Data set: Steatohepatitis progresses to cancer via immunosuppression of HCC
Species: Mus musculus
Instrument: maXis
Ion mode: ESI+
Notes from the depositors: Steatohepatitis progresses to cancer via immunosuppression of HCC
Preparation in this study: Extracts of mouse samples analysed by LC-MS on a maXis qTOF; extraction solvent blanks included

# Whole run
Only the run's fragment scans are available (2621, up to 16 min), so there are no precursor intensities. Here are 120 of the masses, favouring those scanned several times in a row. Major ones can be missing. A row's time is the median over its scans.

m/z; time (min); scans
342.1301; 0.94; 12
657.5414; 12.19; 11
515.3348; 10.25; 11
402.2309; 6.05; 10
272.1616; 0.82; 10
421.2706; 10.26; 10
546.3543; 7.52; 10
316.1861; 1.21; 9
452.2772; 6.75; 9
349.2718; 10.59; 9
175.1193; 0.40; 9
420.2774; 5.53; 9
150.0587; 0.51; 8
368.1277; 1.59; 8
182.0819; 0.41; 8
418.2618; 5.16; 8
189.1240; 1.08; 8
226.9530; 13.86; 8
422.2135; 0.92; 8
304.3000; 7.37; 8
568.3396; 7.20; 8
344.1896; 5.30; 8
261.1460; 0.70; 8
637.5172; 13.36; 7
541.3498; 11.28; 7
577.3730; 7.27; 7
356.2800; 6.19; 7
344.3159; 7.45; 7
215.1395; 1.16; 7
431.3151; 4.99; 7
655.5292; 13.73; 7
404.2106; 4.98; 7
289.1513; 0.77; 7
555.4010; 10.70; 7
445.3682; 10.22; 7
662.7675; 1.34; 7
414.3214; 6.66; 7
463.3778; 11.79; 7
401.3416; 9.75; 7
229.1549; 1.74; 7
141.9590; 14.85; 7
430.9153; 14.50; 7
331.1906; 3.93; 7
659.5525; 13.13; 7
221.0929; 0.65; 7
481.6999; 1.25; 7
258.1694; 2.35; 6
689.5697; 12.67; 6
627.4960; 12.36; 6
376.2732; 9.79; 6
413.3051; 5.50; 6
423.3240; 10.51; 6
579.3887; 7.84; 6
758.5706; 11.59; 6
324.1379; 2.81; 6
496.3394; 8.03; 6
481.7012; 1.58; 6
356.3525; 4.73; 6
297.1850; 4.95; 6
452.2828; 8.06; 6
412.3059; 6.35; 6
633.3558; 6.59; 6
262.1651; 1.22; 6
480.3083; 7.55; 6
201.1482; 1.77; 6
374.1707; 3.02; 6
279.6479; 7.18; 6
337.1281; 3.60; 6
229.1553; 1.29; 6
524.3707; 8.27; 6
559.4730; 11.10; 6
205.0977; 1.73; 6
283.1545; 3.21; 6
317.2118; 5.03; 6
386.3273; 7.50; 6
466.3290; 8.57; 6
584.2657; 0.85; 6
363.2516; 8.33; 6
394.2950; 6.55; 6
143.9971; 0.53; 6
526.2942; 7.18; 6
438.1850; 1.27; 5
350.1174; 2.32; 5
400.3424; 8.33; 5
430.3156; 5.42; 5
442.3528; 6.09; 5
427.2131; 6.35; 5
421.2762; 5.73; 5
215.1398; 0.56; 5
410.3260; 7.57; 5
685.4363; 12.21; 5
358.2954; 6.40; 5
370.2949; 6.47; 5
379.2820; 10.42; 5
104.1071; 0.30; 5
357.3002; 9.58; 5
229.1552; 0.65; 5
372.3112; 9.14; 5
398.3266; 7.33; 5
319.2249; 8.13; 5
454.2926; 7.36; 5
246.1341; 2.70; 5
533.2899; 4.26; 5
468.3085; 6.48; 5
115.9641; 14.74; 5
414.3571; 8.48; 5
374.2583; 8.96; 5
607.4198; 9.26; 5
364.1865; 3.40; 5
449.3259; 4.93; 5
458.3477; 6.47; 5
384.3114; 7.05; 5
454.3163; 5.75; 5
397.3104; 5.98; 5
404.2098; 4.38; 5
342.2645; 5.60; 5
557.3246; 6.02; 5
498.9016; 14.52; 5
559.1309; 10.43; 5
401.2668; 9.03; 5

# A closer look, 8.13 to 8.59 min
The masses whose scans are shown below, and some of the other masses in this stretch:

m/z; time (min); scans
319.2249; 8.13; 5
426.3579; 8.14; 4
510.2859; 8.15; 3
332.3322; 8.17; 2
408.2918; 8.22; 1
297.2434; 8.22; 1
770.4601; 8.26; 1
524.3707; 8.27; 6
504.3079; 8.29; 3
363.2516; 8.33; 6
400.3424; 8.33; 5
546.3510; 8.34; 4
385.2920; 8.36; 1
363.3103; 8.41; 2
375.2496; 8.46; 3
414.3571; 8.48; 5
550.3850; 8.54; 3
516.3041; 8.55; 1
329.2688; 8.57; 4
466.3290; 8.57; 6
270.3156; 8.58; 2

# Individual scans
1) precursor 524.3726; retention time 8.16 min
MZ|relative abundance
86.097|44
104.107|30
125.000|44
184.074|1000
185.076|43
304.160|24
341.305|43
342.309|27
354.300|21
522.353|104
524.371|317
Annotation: [M+H]+ of LPC 18:0, C26H54NO7P (rule-based lipid annotation). The spectrum gives chain length, not branching or attachment site.
Peaks: 86.097 = C5H12N+; 125.000 = C2H6O4P+; 341.305 = C21H41O3+; 524.371 = precursor

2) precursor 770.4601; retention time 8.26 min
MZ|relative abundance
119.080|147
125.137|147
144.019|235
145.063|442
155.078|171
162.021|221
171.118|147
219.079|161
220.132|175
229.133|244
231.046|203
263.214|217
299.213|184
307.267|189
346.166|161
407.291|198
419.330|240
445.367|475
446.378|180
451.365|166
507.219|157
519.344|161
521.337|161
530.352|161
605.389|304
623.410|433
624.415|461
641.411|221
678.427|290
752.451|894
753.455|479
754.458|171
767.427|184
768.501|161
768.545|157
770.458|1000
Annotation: Precursor loses H2O to 752.451, C5H7NO3 to 641.411. Small ions: 119.080 C4H11N2O2+.

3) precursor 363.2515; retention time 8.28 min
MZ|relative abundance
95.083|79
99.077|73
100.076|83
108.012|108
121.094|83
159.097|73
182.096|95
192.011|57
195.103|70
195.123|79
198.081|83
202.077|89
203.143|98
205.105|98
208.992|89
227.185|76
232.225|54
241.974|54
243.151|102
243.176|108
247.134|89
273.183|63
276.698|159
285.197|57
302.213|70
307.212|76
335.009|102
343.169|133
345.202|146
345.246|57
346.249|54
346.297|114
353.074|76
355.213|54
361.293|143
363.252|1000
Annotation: Best ion formula, uncertain: C22H35O4+. This scan alone may not settle the call.

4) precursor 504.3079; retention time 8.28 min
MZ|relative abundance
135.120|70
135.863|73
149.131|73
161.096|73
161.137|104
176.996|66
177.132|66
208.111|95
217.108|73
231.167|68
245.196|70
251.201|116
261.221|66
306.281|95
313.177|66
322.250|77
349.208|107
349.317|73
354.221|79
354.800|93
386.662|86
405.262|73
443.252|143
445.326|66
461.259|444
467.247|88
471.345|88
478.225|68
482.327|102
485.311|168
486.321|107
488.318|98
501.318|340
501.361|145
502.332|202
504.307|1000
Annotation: Best ion formula, uncertain: C23H48NNaO7P+. This scan alone may not settle the call.

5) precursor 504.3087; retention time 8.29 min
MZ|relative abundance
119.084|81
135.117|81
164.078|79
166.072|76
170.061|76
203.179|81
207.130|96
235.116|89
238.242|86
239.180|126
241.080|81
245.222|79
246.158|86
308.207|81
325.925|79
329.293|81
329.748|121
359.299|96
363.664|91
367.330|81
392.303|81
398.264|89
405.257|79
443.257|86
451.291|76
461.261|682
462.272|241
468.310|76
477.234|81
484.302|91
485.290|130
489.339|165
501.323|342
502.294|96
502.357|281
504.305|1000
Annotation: A weak lead: LPE 18:0, C23H48NO7P, [M+Na]+. This scan alone may not settle the call.
Peaks: 135.117 = C10H15+; 170.061 = C11H8NO+; 203.179 = C15H23+; 239.180 = C18H23+; 443.257 = C21H41NaO6P+ loss of C2H7NO; 461.261 = C21H43NaO7P+ loss of C2H5N; 468.310 = C22H47NO7P+ loss of CHNa; 504.305 = precursor

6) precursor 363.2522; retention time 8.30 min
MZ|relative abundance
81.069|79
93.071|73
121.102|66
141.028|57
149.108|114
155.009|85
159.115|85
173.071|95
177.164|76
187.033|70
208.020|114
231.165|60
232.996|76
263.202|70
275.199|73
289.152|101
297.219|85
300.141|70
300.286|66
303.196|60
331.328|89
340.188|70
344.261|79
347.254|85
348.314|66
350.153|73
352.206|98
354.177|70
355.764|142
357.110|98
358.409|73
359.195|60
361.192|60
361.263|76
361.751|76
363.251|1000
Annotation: Best ion formula, uncertain: C22H35O4+. This scan alone may not settle the call.

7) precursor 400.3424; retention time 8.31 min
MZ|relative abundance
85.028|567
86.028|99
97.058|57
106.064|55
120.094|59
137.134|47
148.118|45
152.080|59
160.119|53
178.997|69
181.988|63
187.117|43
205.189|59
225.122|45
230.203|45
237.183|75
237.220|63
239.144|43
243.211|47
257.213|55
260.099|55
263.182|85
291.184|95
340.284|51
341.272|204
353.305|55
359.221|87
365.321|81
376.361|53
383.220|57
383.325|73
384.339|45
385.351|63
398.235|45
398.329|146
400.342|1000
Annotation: Ion formula C23H46NO4+; adduct and structure open.

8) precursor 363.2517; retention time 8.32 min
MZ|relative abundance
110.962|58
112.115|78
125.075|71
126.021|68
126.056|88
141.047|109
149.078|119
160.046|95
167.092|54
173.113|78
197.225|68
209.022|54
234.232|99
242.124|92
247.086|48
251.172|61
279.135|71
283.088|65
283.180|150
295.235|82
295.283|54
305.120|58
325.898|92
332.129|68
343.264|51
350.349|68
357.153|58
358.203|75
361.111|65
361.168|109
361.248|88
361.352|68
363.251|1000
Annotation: Best ion formula, uncertain: C22H35O4+. This scan alone may not settle the call.

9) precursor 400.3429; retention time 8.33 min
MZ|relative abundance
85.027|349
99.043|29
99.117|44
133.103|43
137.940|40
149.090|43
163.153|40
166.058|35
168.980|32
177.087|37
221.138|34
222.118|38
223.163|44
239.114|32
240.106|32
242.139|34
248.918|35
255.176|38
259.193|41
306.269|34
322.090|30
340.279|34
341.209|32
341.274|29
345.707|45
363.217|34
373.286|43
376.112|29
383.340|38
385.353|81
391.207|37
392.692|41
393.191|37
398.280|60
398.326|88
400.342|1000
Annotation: Best ion formula, uncertain: C23H46NO4+.

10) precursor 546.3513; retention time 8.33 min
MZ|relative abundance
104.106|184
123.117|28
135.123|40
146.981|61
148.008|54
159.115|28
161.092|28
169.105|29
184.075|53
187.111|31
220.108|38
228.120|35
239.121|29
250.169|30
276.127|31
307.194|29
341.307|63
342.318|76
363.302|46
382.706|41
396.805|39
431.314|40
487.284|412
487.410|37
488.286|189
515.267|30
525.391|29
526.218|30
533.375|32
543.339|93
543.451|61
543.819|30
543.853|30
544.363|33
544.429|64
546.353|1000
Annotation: Appears at about the same time as scan 1, and together they fit one molecule, C26H54NO7P, as [M+H]+ there and [M+Na]+ here. A weak lead: LPC 18:0, C26H54NO7P, [M+Na]+.
Peaks: 104.106 = C5H14NO+; 123.117 = C9H15+; 146.981 = C2H5NaO4P+; 342.318 = C24H40N+; 487.284 = C23H45NaO7P+ loss of C3H9N; 546.353 = precursor

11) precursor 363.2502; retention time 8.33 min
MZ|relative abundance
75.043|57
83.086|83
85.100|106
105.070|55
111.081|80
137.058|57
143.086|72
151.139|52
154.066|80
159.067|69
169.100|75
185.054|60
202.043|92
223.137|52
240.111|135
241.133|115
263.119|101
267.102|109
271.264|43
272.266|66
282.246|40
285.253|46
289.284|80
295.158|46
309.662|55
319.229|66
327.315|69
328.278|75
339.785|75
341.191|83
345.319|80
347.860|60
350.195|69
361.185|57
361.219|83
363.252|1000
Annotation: Best ion formula, uncertain: C22H35O4+. This scan alone may not settle the call.

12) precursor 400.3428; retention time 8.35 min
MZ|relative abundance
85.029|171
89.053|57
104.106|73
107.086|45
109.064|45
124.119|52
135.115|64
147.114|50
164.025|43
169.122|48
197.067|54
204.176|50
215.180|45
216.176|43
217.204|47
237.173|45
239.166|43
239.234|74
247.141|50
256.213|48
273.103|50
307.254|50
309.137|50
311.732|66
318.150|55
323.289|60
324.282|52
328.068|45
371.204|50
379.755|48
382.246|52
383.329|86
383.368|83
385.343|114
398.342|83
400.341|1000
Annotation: Best ion formula, uncertain: C23H46NO4+.

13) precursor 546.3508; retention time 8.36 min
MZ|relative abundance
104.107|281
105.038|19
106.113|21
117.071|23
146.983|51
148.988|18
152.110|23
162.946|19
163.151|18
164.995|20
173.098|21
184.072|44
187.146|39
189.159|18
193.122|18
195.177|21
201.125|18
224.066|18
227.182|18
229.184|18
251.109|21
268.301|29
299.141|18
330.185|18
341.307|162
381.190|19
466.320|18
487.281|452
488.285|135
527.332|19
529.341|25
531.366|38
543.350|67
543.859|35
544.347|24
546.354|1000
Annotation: This mass peaks at the same time as that of scan 1, and the two masses fit one molecule, C26H54NO7P, as [M+H]+ there and [M+Na]+ here. The ion is then C26H54NNaO7P+.
Peaks: 104.107 = C5H14NO+; 117.071 = C9H9+; 173.098 = C12H13O+; 268.301 = C18H38N+; 487.281 = C23H45NaO7P+ loss of C3H9N; 546.354 = precursor

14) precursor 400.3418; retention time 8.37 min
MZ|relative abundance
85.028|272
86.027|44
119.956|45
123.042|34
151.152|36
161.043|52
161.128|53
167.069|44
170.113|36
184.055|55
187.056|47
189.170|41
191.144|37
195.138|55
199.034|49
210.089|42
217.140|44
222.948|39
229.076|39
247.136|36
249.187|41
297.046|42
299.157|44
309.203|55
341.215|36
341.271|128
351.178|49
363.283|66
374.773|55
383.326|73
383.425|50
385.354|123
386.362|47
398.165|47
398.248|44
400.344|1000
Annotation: Best ion formula, uncertain: C23H46NO4+.

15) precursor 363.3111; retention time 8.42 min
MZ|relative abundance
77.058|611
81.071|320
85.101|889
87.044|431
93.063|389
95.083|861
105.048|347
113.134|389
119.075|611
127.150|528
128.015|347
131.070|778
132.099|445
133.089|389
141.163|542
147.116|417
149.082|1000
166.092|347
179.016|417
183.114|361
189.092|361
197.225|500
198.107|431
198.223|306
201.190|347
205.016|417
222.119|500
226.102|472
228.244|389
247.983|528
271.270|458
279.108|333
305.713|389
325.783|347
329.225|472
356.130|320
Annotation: Best ion formula, uncertain: C20H43O5+. This scan alone may not settle the call.

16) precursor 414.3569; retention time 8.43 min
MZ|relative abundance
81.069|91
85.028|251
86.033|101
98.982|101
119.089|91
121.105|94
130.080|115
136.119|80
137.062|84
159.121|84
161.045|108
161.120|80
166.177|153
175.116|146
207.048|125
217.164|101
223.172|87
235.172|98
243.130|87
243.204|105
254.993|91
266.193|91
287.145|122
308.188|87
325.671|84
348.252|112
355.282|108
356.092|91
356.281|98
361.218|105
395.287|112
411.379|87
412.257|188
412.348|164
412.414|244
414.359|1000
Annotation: Best ion formula, uncertain: C24H48NO4+. This scan alone may not settle the call. Some main peaks are unassigned, so the spectrum may be mixed.

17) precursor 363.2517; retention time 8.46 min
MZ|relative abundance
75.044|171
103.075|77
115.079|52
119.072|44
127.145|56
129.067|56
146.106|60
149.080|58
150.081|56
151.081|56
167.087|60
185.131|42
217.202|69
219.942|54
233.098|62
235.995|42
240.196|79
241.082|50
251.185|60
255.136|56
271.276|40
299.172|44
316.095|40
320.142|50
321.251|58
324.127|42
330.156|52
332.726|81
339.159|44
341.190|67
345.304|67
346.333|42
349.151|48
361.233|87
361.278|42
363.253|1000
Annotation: Best ion formula, uncertain: C22H35O4+. This scan alone may not settle the call.

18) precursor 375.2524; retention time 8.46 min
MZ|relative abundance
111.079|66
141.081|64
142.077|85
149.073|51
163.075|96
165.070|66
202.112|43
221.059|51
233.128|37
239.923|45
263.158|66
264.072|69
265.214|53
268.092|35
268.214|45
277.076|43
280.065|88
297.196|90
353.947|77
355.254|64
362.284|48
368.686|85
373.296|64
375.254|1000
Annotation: Best ion formula, uncertain: C21H36NaO4+. This scan alone may not settle the call.

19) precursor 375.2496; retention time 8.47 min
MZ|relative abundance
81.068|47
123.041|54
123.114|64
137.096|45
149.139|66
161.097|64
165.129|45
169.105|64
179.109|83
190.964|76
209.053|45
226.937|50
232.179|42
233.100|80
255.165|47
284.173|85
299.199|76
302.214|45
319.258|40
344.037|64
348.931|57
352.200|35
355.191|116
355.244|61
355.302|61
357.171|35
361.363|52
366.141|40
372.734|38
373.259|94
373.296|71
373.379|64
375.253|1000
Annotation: Best ion formula, uncertain: C21H36NaO4+. This scan alone may not settle the call.

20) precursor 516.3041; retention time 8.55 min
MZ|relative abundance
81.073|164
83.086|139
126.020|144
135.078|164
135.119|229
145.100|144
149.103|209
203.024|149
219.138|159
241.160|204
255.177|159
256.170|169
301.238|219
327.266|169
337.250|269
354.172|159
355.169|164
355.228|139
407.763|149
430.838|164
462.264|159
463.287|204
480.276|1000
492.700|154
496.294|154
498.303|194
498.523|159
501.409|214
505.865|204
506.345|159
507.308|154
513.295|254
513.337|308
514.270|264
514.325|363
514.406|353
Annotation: Best ion formula, uncertain: C26H46NO7S+. This scan alone may not settle the call.

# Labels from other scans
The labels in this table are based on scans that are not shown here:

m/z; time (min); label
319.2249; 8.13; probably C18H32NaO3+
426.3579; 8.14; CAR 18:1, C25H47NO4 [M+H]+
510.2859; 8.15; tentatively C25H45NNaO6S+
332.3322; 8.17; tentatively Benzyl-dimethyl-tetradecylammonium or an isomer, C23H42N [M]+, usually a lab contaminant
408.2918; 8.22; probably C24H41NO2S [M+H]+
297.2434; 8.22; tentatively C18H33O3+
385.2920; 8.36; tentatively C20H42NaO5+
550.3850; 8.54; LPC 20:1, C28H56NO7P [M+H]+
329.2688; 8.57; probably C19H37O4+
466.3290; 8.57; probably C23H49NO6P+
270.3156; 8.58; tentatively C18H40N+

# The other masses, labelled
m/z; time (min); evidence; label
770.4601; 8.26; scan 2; unknown
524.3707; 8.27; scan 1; LPC 18:0, C26H54NO7P [M+H]+
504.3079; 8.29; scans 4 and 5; tentatively LPE 18:0, C23H48NO7P [M+Na]+
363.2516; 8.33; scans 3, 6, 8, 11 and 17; tentatively C22H35O4+
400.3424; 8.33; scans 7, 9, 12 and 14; probably C23H46NO4+
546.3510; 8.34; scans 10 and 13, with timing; probably [M+Na]+ of the molecule that gives 524.3707 (LPC 18:0)
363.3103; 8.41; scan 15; tentatively C20H43O5+
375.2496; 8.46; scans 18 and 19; tentatively C21H36NaO4+
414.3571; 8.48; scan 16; tentatively C24H48NO4+ (the spectrum may be mixed)
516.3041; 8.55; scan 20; tentatively C26H46NO7S+

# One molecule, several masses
- At 8.27 min, 2 masses probably come from one molecule, LPC 18:0 (C26H54NO7P): 524.3707 [M+H]+ and 546.3510 [M+Na]+.